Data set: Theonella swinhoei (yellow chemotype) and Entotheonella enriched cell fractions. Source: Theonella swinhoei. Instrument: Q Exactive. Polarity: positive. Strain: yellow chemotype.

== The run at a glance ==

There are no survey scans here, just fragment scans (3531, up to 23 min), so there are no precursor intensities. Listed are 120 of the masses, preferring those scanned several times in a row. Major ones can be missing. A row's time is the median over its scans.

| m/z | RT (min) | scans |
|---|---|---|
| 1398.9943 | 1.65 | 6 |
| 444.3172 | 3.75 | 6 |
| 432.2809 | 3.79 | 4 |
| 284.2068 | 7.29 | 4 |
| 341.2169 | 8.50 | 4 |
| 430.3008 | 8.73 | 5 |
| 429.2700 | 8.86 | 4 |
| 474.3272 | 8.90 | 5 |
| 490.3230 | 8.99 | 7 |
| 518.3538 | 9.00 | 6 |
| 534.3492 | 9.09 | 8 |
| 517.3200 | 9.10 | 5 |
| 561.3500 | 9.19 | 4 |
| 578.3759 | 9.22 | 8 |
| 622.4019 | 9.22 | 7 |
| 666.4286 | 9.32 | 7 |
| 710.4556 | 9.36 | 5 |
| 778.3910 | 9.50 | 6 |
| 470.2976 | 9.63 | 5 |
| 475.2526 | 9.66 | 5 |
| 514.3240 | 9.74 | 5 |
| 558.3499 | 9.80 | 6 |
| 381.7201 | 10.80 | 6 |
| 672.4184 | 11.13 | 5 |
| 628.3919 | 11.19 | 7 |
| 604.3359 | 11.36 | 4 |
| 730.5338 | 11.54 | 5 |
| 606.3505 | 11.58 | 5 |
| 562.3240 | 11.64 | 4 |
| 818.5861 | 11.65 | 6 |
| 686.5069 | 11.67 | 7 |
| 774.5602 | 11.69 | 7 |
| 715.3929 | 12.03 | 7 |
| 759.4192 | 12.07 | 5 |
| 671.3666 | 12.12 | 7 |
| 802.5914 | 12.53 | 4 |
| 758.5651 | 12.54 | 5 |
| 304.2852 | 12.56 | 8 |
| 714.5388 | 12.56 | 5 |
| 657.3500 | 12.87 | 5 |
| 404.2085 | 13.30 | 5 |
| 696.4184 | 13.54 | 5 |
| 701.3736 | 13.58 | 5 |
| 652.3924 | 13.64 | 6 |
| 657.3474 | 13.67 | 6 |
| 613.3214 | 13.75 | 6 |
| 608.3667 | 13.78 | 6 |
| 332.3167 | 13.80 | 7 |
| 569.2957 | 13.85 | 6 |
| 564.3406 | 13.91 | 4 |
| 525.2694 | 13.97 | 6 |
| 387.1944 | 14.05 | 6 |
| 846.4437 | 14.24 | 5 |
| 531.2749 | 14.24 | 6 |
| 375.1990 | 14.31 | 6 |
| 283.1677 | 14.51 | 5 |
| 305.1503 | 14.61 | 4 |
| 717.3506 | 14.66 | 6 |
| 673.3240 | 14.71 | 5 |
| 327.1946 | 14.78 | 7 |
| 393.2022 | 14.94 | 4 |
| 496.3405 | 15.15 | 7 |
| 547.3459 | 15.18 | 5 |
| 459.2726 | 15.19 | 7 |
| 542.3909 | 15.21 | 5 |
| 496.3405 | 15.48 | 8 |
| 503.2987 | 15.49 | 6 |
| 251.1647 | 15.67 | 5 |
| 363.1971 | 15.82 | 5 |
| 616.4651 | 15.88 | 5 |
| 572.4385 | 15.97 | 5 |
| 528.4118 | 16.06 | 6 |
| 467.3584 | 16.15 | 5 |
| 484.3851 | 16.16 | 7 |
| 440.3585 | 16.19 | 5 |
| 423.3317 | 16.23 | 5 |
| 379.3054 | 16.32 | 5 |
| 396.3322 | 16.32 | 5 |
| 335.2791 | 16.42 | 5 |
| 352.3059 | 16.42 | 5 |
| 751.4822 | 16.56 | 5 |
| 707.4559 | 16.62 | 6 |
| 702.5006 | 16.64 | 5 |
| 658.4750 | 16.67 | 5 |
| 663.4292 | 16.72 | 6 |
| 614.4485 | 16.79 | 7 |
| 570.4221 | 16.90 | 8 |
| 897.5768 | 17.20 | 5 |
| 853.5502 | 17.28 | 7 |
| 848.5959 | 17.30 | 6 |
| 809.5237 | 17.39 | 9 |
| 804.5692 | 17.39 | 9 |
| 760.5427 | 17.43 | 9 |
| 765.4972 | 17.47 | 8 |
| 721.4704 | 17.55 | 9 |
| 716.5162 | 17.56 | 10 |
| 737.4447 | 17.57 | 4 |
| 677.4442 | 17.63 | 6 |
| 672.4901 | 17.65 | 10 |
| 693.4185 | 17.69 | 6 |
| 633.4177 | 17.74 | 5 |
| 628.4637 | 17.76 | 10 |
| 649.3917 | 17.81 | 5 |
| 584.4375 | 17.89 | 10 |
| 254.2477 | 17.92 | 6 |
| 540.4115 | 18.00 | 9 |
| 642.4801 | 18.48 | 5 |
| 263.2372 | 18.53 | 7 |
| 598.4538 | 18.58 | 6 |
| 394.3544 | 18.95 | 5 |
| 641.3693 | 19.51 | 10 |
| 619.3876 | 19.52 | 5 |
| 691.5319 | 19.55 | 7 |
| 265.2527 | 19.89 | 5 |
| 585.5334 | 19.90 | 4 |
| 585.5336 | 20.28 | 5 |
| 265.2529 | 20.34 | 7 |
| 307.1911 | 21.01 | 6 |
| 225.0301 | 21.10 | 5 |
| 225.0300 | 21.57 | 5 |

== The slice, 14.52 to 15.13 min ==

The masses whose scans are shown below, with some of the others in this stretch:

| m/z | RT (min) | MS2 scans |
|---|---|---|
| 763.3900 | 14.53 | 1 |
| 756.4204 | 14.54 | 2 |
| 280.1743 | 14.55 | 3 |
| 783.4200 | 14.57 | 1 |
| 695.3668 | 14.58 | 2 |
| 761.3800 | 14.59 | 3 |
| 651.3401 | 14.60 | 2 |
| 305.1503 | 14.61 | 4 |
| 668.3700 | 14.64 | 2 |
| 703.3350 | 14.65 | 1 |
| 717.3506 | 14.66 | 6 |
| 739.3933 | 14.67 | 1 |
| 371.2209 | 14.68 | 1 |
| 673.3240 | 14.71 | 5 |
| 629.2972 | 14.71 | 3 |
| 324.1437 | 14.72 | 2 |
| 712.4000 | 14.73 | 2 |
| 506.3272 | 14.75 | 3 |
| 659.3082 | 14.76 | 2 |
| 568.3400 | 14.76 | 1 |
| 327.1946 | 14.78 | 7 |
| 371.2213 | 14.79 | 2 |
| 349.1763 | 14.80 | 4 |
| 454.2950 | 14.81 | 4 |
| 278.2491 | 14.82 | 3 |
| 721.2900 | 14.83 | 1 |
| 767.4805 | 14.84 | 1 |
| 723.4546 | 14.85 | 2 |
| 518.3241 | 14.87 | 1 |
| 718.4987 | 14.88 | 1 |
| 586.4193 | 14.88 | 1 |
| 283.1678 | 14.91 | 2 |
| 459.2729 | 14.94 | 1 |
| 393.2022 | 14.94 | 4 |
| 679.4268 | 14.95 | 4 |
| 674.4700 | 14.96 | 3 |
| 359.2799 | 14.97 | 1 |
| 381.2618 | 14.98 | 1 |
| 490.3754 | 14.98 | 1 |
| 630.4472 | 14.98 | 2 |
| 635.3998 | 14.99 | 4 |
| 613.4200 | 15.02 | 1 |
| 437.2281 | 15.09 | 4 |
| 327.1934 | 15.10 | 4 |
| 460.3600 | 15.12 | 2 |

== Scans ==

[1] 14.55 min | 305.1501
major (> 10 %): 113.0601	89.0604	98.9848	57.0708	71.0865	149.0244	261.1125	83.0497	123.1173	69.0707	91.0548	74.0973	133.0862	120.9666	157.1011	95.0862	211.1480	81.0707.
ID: Low-mass fragments fit 157.1011 C12H13+, 123.1173 C9H15+, 95.0862 C7H11+, 91.0548 C7H7+, 89.0604 C4H9O2+, 83.0497 C5H7O+, 81.0707 C6H9+, 74.0973 C4H12N+, 71.0865 C5H11+, 69.0707 C5H9+, 57.0708 C4H9+. Often a marker: 91.0548 (benzyl or tropylium), 89.0604 (polyethylene glycol unit); isomers are possible. Formula: undetermined. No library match.

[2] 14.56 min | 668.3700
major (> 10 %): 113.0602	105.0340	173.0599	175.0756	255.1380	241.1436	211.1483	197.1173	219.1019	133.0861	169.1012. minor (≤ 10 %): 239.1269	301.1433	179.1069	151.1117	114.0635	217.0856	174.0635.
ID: Low-mass fragments fit 169.1012 C13H13+, 113.0602 C6H9O2+. Formula: undetermined. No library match.

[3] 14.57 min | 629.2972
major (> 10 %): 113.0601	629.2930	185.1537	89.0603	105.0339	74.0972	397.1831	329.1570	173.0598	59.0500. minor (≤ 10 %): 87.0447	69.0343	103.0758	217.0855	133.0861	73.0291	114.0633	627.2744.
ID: Low-mass fragments fit 103.0758 C5H11O2+, 89.0603 C4H9O2+, 87.0447 C4H7O2+, 74.0972 C4H12N+, 73.0291 C3H5O2+, 69.0343 C4H5O+, 59.0500 C3H7O+. Often a marker: 89.0603 (polyethylene glycol unit); isomers are possible. Formula: undetermined. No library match.

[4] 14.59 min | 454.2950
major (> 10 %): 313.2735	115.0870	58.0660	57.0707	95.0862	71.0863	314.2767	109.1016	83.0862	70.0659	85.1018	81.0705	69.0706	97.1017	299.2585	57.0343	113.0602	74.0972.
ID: LPE 16:0, C21H44NO7P, [M+H]+; lysophosphatidylethanolamine by its class-specific fragments.
Peaks:
- 57.0343 = C3H5O+
- 57.0707 = C4H9+
- 58.0660 = C3H8N+
- 69.0706 = C5H9+
- 70.0659 = C4H8N+
- 71.0863 = C5H11+
- 74.0972 = C4H12N+
- 81.0705 = C6H9+
- 83.0862 = C6H11+
- 85.1018 = C6H13+
- 95.0862 = C7H11+
- 97.1017 = C7H13+
- 109.1016 = C8H13+
- 113.0602 = C6H9O2+
- 299.2585 = C18H35O3+ loss of C3H10NO4P
- 313.2735 = C19H37O3+ loss of C2H8NO4P

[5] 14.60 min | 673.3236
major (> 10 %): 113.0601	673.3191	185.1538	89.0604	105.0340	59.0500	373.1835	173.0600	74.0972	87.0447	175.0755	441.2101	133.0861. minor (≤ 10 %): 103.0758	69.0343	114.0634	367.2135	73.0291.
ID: Low-mass fragments fit 103.0758 C5H11O2+, 89.0604 C4H9O2+, 87.0447 C4H7O2+, 74.0972 C4H12N+, 73.0291 C3H5O2+, 69.0343 C4H5O+, 59.0500 C3H7O+. Often a marker: 89.0604 (polyethylene glycol unit); isomers are possible. Formula: undetermined. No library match.

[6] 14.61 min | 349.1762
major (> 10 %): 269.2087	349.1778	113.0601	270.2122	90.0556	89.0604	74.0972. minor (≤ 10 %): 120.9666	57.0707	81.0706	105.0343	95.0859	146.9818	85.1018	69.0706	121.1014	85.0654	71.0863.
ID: Tentatively 2-(2-decoxyethoxy)ethyl dihydrogen phosphate, CCCCCCCCCCOCCOCCOP(=O)(O)O or a related isomer (C14H31O6P, [M+Na]+). This ion alone may not settle the call.
Peaks:
- 57.0707 = C4H9+
- 81.0706 = C6H9+
- 89.0604 = C4H9O2+
- 105.0343 = C7H5O+
- 113.0601 = C6H9O2+
- 269.2087 = C14H30NaO3+ loss of HPO3
- 349.1778 = C14H31NaO6P+ precursor

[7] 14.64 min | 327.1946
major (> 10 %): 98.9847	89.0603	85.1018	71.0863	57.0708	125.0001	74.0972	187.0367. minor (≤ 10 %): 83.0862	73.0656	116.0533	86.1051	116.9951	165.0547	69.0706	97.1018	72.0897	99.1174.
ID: Appears at about the same time as scan 6, and together they fit one molecule, C14H31O6P, as [M+Na]+ there and [M+H]+ here. Likely 2-(2-decoxyethoxy)ethyl dihydrogen phosphate, CCCCCCCCCCOCCOCCOP(=O)(O)O or a close isomer (C14H31O6P, [M+H]+). Class: Organic phosphoric acids and derivatives.
Peaks:
- 57.0708 = C4H9+
- 71.0863 = C5H11+
- 73.0656 = C4H9O+
- 83.0862 = C6H11+
- 85.1018 = C6H13+
- 89.0603 = C4H9O2+
- 98.9847 = H4O4P+
- 125.0001 = C2H6O4P+
- 187.0367 = C4H12O6P+ loss of C10H20

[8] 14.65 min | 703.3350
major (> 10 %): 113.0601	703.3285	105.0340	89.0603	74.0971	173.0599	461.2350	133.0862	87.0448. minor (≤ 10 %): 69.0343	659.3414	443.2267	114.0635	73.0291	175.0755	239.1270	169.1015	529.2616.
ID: Low-mass fragments fit 169.1015 C13H13+, 89.0603 C4H9O2+, 87.0448 C4H7O2+, 74.0971 C4H12N+, 73.0291 C3H5O2+, 69.0343 C4H5O+. Often a marker: 89.0603 (polyethylene glycol unit); isomers are possible. Formula: undetermined. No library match.

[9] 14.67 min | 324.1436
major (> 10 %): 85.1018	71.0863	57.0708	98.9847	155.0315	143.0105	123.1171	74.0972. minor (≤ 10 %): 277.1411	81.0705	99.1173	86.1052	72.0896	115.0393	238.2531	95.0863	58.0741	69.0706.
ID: Low-mass fragments fit 123.1171 C9H15+, 115.0393 C5H7O3+, 99.1173 C7H15+, 85.1018 C6H13+, 81.0705 C6H9+, 74.0972 C4H12N+, 71.0863 C5H11+, 57.0708 C4H9+. Formula: undetermined. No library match.

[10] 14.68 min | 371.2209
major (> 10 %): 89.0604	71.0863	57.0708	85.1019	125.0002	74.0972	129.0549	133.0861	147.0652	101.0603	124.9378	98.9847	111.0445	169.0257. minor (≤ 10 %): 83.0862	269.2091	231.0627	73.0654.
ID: Likely formula C16H35O7P ([M+H]+, ion C16H36O7P+).
Peaks:
- 57.0708 = C4H9+
- 71.0863 = C5H11+
- 73.0654 = C4H9O+
- 83.0862 = C6H11+
- 85.1019 = C6H13+
- 89.0604 = C4H9O2+
- 98.9847 = H4O4P+
- 101.0603 = C5H9O2+
- 111.0445 = C6H7O2+
- 125.0002 = C2H6O4P+
- 129.0549 = C6H9O3+
- 147.0652 = C6H11O4+
- 231.0627 = C6H16O7P+ loss of C10H20
Structure candidates for C16H35O7P [M+H]+, most likely first:
- 2-[2-(2-decoxyethoxy)ethoxy]ethyl dihydrogen phosphate, CCCCCCCCCCOCCOCCOCCOP(=O)(O)O (in silico) (0.21)
- other (0.79)

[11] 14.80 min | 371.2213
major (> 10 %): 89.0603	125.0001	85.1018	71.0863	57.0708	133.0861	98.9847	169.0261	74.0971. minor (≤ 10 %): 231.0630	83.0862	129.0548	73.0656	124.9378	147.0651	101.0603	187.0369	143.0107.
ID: Likely formula C16H35O7P ([M+H]+, ion C16H36O7P+). Class: Organic phosphoric acids and derivatives.
Peaks:
- 57.0708 = C4H9+
- 71.0863 = C5H11+
- 73.0656 = C4H9O+
- 83.0862 = C6H11+
- 85.1018 = C6H13+
- 89.0603 = C4H9O2+
- 98.9847 = H4O4P+
- 101.0603 = C5H9O2+
- 125.0001 = C2H6O4P+
- 129.0548 = C6H9O3+
- 143.0107 = C2H8O5P+
- 147.0651 = C6H11O4+
- 169.0261 = C4H10O5P+
- 187.0369 = C4H12O6P+ loss of C12H24O
- 231.0630 = C6H16O7P+ loss of C10H20
Structure candidates for C16H35O7P [M+H]+, most likely first:
- 2-[2-(2-decoxyethoxy)ethoxy]ethyl dihydrogen phosphate, CCCCCCCCCCOCCOCCOCCOP(=O)(O)O (in silico) (0.21)
- other (0.79)

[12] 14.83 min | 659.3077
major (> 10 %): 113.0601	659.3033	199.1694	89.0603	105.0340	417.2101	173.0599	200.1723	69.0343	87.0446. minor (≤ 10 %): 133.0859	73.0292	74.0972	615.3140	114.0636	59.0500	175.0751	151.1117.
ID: Low-mass fragments fit 89.0603 C4H9O2+, 87.0446 C4H7O2+, 74.0972 C4H12N+, 73.0292 C3H5O2+, 69.0343 C4H5O+, 59.0500 C3H7O+. Often a marker: 89.0603 (polyethylene glycol unit); isomers are possible. Formula: undetermined. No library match.

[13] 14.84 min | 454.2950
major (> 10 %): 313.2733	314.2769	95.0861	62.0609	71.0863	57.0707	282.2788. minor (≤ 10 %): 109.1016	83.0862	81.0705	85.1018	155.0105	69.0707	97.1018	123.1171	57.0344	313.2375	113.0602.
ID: lysophosphatidylethanolamine; LPE 16:0; C21H44NO7P; [M+H]+.
Peaks:
- 57.0344 = C3H5O+
- 57.0707 = C4H9+
- 62.0609 = C2H8NO+
- 69.0707 = C5H9+
- 71.0863 = C5H11+
- 81.0705 = C6H9+
- 83.0862 = C6H11+
- 85.1018 = C6H13+
- 95.0861 = C7H11+
- 97.1018 = C7H13+
- 109.1016 = C8H13+
- 123.1171 = C9H15+
- 155.0105 = C3H8O5P+
- 313.2375 = C18H33O4+

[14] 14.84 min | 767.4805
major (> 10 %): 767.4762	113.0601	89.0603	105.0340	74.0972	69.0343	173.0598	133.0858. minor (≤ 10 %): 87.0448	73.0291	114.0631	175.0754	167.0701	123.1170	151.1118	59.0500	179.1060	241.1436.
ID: Low-mass fragments fit 89.0603 C4H9O2+, 87.0448 C4H7O2+, 74.0972 C4H12N+, 73.0291 C3H5O2+, 69.0343 C4H5O+. Often a marker: 89.0603 (polyethylene glycol unit); isomers are possible. Formula: undetermined. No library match.

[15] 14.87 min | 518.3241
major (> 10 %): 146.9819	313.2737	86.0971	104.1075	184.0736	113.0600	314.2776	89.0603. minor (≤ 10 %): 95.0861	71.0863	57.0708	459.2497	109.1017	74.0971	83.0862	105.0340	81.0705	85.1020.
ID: Tentative: LPC 16:0 (C24H50NO7P, [M+Na]+).
Peaks:
- 57.0708 = C4H9+
- 71.0863 = C5H11+
- 81.0705 = C6H9+
- 83.0862 = C6H11+
- 85.1020 = C6H13+
- 86.0971 = C5H12N+
- 95.0861 = C7H11+
- 104.1075 = C5H14NO+
- 109.1017 = C8H13+
- 146.9819 = C2H5NaO4P+
- 313.2737 = C19H37O3+
- 459.2497 = C21H41NaO7P+ loss of C3H9N

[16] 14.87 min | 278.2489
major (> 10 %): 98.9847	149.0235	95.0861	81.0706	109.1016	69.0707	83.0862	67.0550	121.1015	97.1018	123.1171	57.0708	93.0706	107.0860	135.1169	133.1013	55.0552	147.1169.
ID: Ion formula probably C18H32NO+.
Peaks:
- 55.0552 = C4H7+
- 57.0708 = C4H9+
- 67.0550 = C5H7+
- 69.0707 = C5H9+
- 81.0706 = C6H9+ loss of C12H23NO
- 83.0862 = C6H11+ loss of C12H21NO
- 93.0706 = C7H9+ loss of C11H23NO
- 95.0861 = C7H11+ loss of C11H21NO
- 97.1018 = C7H13+ loss of C11H19NO
- 107.0860 = C8H11+ loss of C10H21NO
- 109.1016 = C8H13+ loss of C10H19NO
- 121.1015 = C9H13+ loss of C9H19NO
- 123.1171 = C9H15+ loss of C9H17NO
- 135.1169 = C10H15+ loss of C8H17NO
- 147.1169 = C11H15+ loss of C7H17NO

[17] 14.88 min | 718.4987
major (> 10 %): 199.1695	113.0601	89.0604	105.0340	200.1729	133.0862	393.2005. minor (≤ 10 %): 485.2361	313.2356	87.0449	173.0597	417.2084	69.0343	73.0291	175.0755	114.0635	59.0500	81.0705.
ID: Low-mass fragments fit 113.0601 C6H9O2+, 89.0604 C4H9O2+, 87.0449 C4H7O2+. Often a marker: 89.0604 (polyethylene glycol unit); isomers are possible. Formula: undetermined. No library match.

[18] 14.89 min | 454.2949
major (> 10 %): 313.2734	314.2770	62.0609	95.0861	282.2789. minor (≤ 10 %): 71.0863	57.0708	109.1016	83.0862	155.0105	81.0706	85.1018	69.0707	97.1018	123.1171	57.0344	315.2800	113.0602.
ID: lysophosphatidylethanolamine; LPE 16:0; C21H44NO7P; [M+H]+.
Peaks:
- 57.0708 = C4H9+
- 62.0609 = C2H8NO+
- 69.0707 = C5H9+
- 71.0863 = C5H11+
- 81.0706 = C6H9+
- 83.0862 = C6H11+
- 85.1018 = C6H13+
- 95.0861 = C7H11+
- 97.1018 = C7H13+
- 109.1016 = C8H13+
- 123.1171 = C9H15+
- 155.0105 = C3H8O5P+
- 282.2789 = C18H36NO+ loss of C3H9O6P
- 313.2734 = C19H37O3+ loss of C2H8NO4P

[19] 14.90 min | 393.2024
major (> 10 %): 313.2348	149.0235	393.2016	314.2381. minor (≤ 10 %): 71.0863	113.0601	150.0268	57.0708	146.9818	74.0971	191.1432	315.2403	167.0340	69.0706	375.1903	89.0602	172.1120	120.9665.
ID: Likely formula C16H35O7P ([M+Na]+, ion C16H35NaO7P+). Class: Organic phosphoric acids and derivatives.
Peaks:
- 57.0708 = C4H9+
- 71.0863 = C5H11+
- 113.0601 = C6H9O2+
- 313.2348 = C16H34NaO4+ loss of HPO3
- 393.2016 = C16H35NaO7P+ precursor
Structure candidates for C16H35O7P [M+Na]+, most likely first:
- 2-[2-(2-decoxyethoxy)ethoxy]ethyl dihydrogen phosphate, CCCCCCCCCCOCCOCCOCCOP(=O)(O)O (in silico) (0.16)
- CCCCCC(CCC)COCCOCCOCCOP(=O)(O)O (in silico) (0.03)
- other (0.81)

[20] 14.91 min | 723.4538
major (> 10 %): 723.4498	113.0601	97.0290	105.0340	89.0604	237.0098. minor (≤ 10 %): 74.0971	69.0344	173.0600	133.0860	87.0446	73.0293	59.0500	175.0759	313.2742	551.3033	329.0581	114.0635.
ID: Ion formula probably C34H68NaO14+. This ion alone may not settle the call.
Peaks:
- 59.0500 = C3H7O+
- 69.0344 = C4H5O+
- 73.0293 = C3H5O2+
- 87.0446 = C4H7O2+
- 89.0604 = C4H9O2+
- 97.0290 = C5H5O2+
- 105.0340 = C7H5O+
- 113.0601 = C6H9O2+
- 173.0600 = C11H9O2+
- 175.0759 = C11H11O2+
- 313.2742 = C19H37O3+
- 551.3033 = C24H48NaO12+ loss of C10H20O2
- 723.4498 = C34H68NaO14+ precursor

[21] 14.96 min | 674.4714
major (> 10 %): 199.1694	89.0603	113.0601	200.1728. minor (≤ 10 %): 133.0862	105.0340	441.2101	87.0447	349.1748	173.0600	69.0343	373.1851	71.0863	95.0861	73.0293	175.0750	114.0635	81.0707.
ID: Likely CCCCCCCCCC(=O)OCCOCCOCCOCCOCCOCCOCCOCCOCCOCCOCCO (C32H64O13, [M+NH4]+).
Peaks:
- 89.0603 = C4H9O2+ from *CCOCCO
- 105.0340 = C7H5O+
- 113.0601 = C6H9O2+
- 199.1694 = C12H23O2+ from *CCOC(=O)CCCCCCCCC
Structure candidates for C32H64O13 [M+NH4]+, most likely first:
- CCCCCCCCCC(=O)OCCOCCOCCOCCOCCOCCOCCOCCOCCOCCOCCO (0.73)
- other (0.27)

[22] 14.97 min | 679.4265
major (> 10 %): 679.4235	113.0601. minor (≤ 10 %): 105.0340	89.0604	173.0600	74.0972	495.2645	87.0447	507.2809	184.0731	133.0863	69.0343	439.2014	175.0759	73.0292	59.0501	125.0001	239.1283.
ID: Comes out with scan 21, and together they fit one molecule, C32H64O13, as [M+NH4]+ there and [M+Na]+ here. [M+Na]+ of C32H64O13; best candidate, uncertain: CCCCCCCCCC(=O)OCCOCCOCCOCCOCCOCCOCCOCCOCCOCCOCCO. This ion alone may not settle the call.
Peaks:
- 59.0501 = C3H7O+
- 69.0343 = C4H5O+
- 73.0292 = C3H5O2+
- 87.0447 = C4H7O2+
- 89.0604 = C4H9O2+
- 105.0340 = C7H5O+
- 113.0601 = C6H9O2+
- 173.0600 = C11H9O2+
- 175.0759 = C11H11O2+
- 239.1283 = C13H19O4+
- 507.2809 = C22H44NaO11+ loss of C10H20O2
- 679.4235 = C32H64NaO13+ precursor

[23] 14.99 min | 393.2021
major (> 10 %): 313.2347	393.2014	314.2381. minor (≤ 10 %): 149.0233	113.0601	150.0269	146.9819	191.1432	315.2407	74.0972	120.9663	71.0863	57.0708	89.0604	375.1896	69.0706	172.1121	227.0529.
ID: Likely formula C16H35O7P ([M+Na]+, ion C16H35NaO7P+).
Peaks:
- 113.0601 = C6H9O2+
- 313.2347 = C16H34NaO4+ loss of HPO3
- 393.2014 = C16H35NaO7P+ precursor
Structure candidates for C16H35O7P [M+Na]+, most likely first:
- 2-[2-(2-decoxyethoxy)ethoxy]ethyl dihydrogen phosphate, CCCCCCCCCCOCCOCCOCCOP(=O)(O)O (in silico) (0.16)
- CCCCCC(CCC)COCCOCCOCCOP(=O)(O)O (in silico) (0.03)
- other (0.81)

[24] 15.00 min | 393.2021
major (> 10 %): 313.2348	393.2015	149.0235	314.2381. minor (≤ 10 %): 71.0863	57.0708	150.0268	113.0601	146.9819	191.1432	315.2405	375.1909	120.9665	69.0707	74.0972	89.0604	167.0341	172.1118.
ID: Likely formula C16H35O7P ([M+Na]+, ion C16H35NaO7P+).
Peaks:
- 57.0708 = C4H9+
- 71.0863 = C5H11+
- 313.2348 = C16H34NaO4+ loss of HPO3
- 393.2015 = C16H35NaO7P+ precursor
Structure candidates for C16H35O7P [M+Na]+, most likely first:
- 2-[2-(2-decoxyethoxy)ethoxy]ethyl dihydrogen phosphate, CCCCCCCCCCOCCOCCOCCOP(=O)(O)O (in silico) (0.16)
- CCCCCC(CCC)COCCOCCOCCOP(=O)(O)O (in silico) (0.03)
- other (0.81)

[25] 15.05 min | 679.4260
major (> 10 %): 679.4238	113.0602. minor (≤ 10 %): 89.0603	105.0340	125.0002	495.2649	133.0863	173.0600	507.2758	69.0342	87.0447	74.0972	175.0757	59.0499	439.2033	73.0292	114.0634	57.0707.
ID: Elutes with scan 21, and the two masses fit one molecule, C32H64O13, as [M+NH4]+ there and [M+Na]+ here. [M+Na]+ of C32H64O13; best candidate, uncertain: CCCCCCCCCC(=O)OCCOCCOCCOCCOCCOCCOCCOCCOCCOCCOCCO. This ion alone may not settle the call.
Peaks:
- 57.0707 = C4H9+
- 59.0499 = C3H7O+
- 69.0342 = C4H5O+
- 73.0292 = C3H5O2+
- 87.0447 = C4H7O2+
- 89.0603 = C4H9O2+
- 105.0340 = C7H5O+
- 113.0602 = C6H9O2+
- 173.0600 = C11H9O2+
- 175.0757 = C11H11O2+
- 679.4238 = C32H64NaO13+ precursor

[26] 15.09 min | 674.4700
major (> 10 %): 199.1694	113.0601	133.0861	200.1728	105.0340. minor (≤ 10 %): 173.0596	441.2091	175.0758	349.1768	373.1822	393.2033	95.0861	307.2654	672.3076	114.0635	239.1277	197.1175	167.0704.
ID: Ion formula probably C32H68NO13+.
Peaks:
- 105.0340 = C7H5O+
- 113.0601 = C6H9O2+
- 173.0596 = C11H9O2+
- 175.0758 = C11H11O2+
- 199.1694 = C12H23O2+

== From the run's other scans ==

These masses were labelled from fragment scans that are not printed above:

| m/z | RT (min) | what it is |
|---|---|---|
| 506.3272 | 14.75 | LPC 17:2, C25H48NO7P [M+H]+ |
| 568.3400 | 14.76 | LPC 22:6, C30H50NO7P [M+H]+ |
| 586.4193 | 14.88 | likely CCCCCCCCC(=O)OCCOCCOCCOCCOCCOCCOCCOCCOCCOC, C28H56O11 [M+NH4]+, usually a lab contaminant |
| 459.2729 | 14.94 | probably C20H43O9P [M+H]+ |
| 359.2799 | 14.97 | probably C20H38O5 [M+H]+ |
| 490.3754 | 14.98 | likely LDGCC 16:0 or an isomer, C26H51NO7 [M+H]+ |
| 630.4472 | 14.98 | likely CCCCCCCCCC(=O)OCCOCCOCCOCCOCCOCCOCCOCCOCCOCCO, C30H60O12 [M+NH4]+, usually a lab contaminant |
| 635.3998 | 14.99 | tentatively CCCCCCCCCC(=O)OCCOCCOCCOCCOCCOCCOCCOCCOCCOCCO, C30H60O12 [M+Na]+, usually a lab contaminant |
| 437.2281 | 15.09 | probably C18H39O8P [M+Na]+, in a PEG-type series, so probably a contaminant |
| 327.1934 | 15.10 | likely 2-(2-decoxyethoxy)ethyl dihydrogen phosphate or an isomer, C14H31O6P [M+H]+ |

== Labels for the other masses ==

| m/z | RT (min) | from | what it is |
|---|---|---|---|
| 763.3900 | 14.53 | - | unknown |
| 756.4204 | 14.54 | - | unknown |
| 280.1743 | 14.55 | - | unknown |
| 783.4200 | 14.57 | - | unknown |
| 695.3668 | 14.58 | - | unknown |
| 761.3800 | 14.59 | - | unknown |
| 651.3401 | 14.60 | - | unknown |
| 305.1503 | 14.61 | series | likely an ethoxylated polymer, in a series 44.026 Da apart in neutral mass |
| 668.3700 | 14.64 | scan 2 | unknown |
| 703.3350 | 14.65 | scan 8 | unknown |
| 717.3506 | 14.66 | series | likely an ethoxylated polymer, in a series 44.026 Da apart in neutral mass |
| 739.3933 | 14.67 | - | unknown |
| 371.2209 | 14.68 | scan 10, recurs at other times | probably C16H35O7P [M+H]+ (perhaps background, or a peak's tail) |
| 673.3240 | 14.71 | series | likely an ethoxylated polymer, in a series 44.026 Da apart in neutral mass |
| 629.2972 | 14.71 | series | likely an ethoxylated polymer, in a series 44.026 Da apart in neutral mass |
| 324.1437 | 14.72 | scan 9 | unknown |
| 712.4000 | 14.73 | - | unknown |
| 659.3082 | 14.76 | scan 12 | unknown |
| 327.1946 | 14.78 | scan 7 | likely 2-(2-decoxyethoxy)ethyl dihydrogen phosphate or an isomer, C14H31O6P [M+H]+ |
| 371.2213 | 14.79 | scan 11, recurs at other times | probably C16H35O7P [M+H]+ (perhaps background, or a peak's tail) |
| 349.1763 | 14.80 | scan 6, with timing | probably [M+Na]+ of the molecule that gives 327.1946 (likely 2-(2-decoxyethoxy)ethyl dihydrogen phosphate or an isomer) |
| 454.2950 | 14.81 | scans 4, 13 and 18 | LPE 16:0, C21H44NO7P [M+H]+ |
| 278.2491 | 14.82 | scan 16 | tentatively C18H32NO+ |
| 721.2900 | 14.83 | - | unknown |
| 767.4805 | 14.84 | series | likely an ethoxylated polymer, in a series 44.026 Da apart in neutral mass |
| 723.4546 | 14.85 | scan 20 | tentatively C34H68NaO14+, in a PEG-type series, so probably a contaminant |
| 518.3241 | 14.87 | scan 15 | tentatively LPC 16:0 or an isomer, C24H50NO7P [M+Na]+ |
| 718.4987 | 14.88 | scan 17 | unknown |
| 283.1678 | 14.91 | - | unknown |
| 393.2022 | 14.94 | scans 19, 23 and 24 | probably C16H35O7P [M+Na]+, in a PEG-type series, so probably a contaminant |
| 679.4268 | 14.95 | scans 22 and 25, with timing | probably [M+Na]+ of the molecule that gives 674.4700 (C32H64O13), usually a lab contaminant |
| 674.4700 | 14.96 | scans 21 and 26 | likely CCCCCCCCCC(=O)OCCOCCOCCOCCOCCOCCOCCOCCOCCOCCOCCO, C32H64O13 [M+NH4]+, usually a lab contaminant |
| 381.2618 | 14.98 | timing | probably [M+Na]+ of the molecule that gives 359.2799 (C20H38O5) |
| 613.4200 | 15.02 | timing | probably [M+H]+ of the molecule that gives 630.4472 (C30H60O12), usually a lab contaminant |
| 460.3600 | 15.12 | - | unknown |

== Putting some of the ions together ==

- At 14.78 min, 2 masses probably come from one molecule, likely 2-(2-decoxyethoxy)ethyl dihydrogen phosphate or an isomer (C14H31O6P): 327.1946 [M+H]+ and 349.1763 [M+Na]+.
- At 14.96 min, 2 masses probably come from one molecule, likely CCCCCCCCCC(=O)OCCOCCOCCOCCOCCOCCOCCOCCOCCOCCOCCO (C32H64O13), usually a lab contaminant: 674.4700 [M+NH4]+ and 679.4268 [M+Na]+.
- At 14.97 min, 2 masses probably come from one molecule, C20H38O5: 359.2799 [M+H]+ and 381.2618 [M+Na]+.
- At 14.98 min, 2 masses probably come from one molecule, likely CCCCCCCCCC(=O)OCCOCCOCCOCCOCCOCCOCCOCCOCCOCCO (C30H60O12), usually a lab contaminant: 630.4472 [M+NH4]+ and 613.4200 [M+H]+.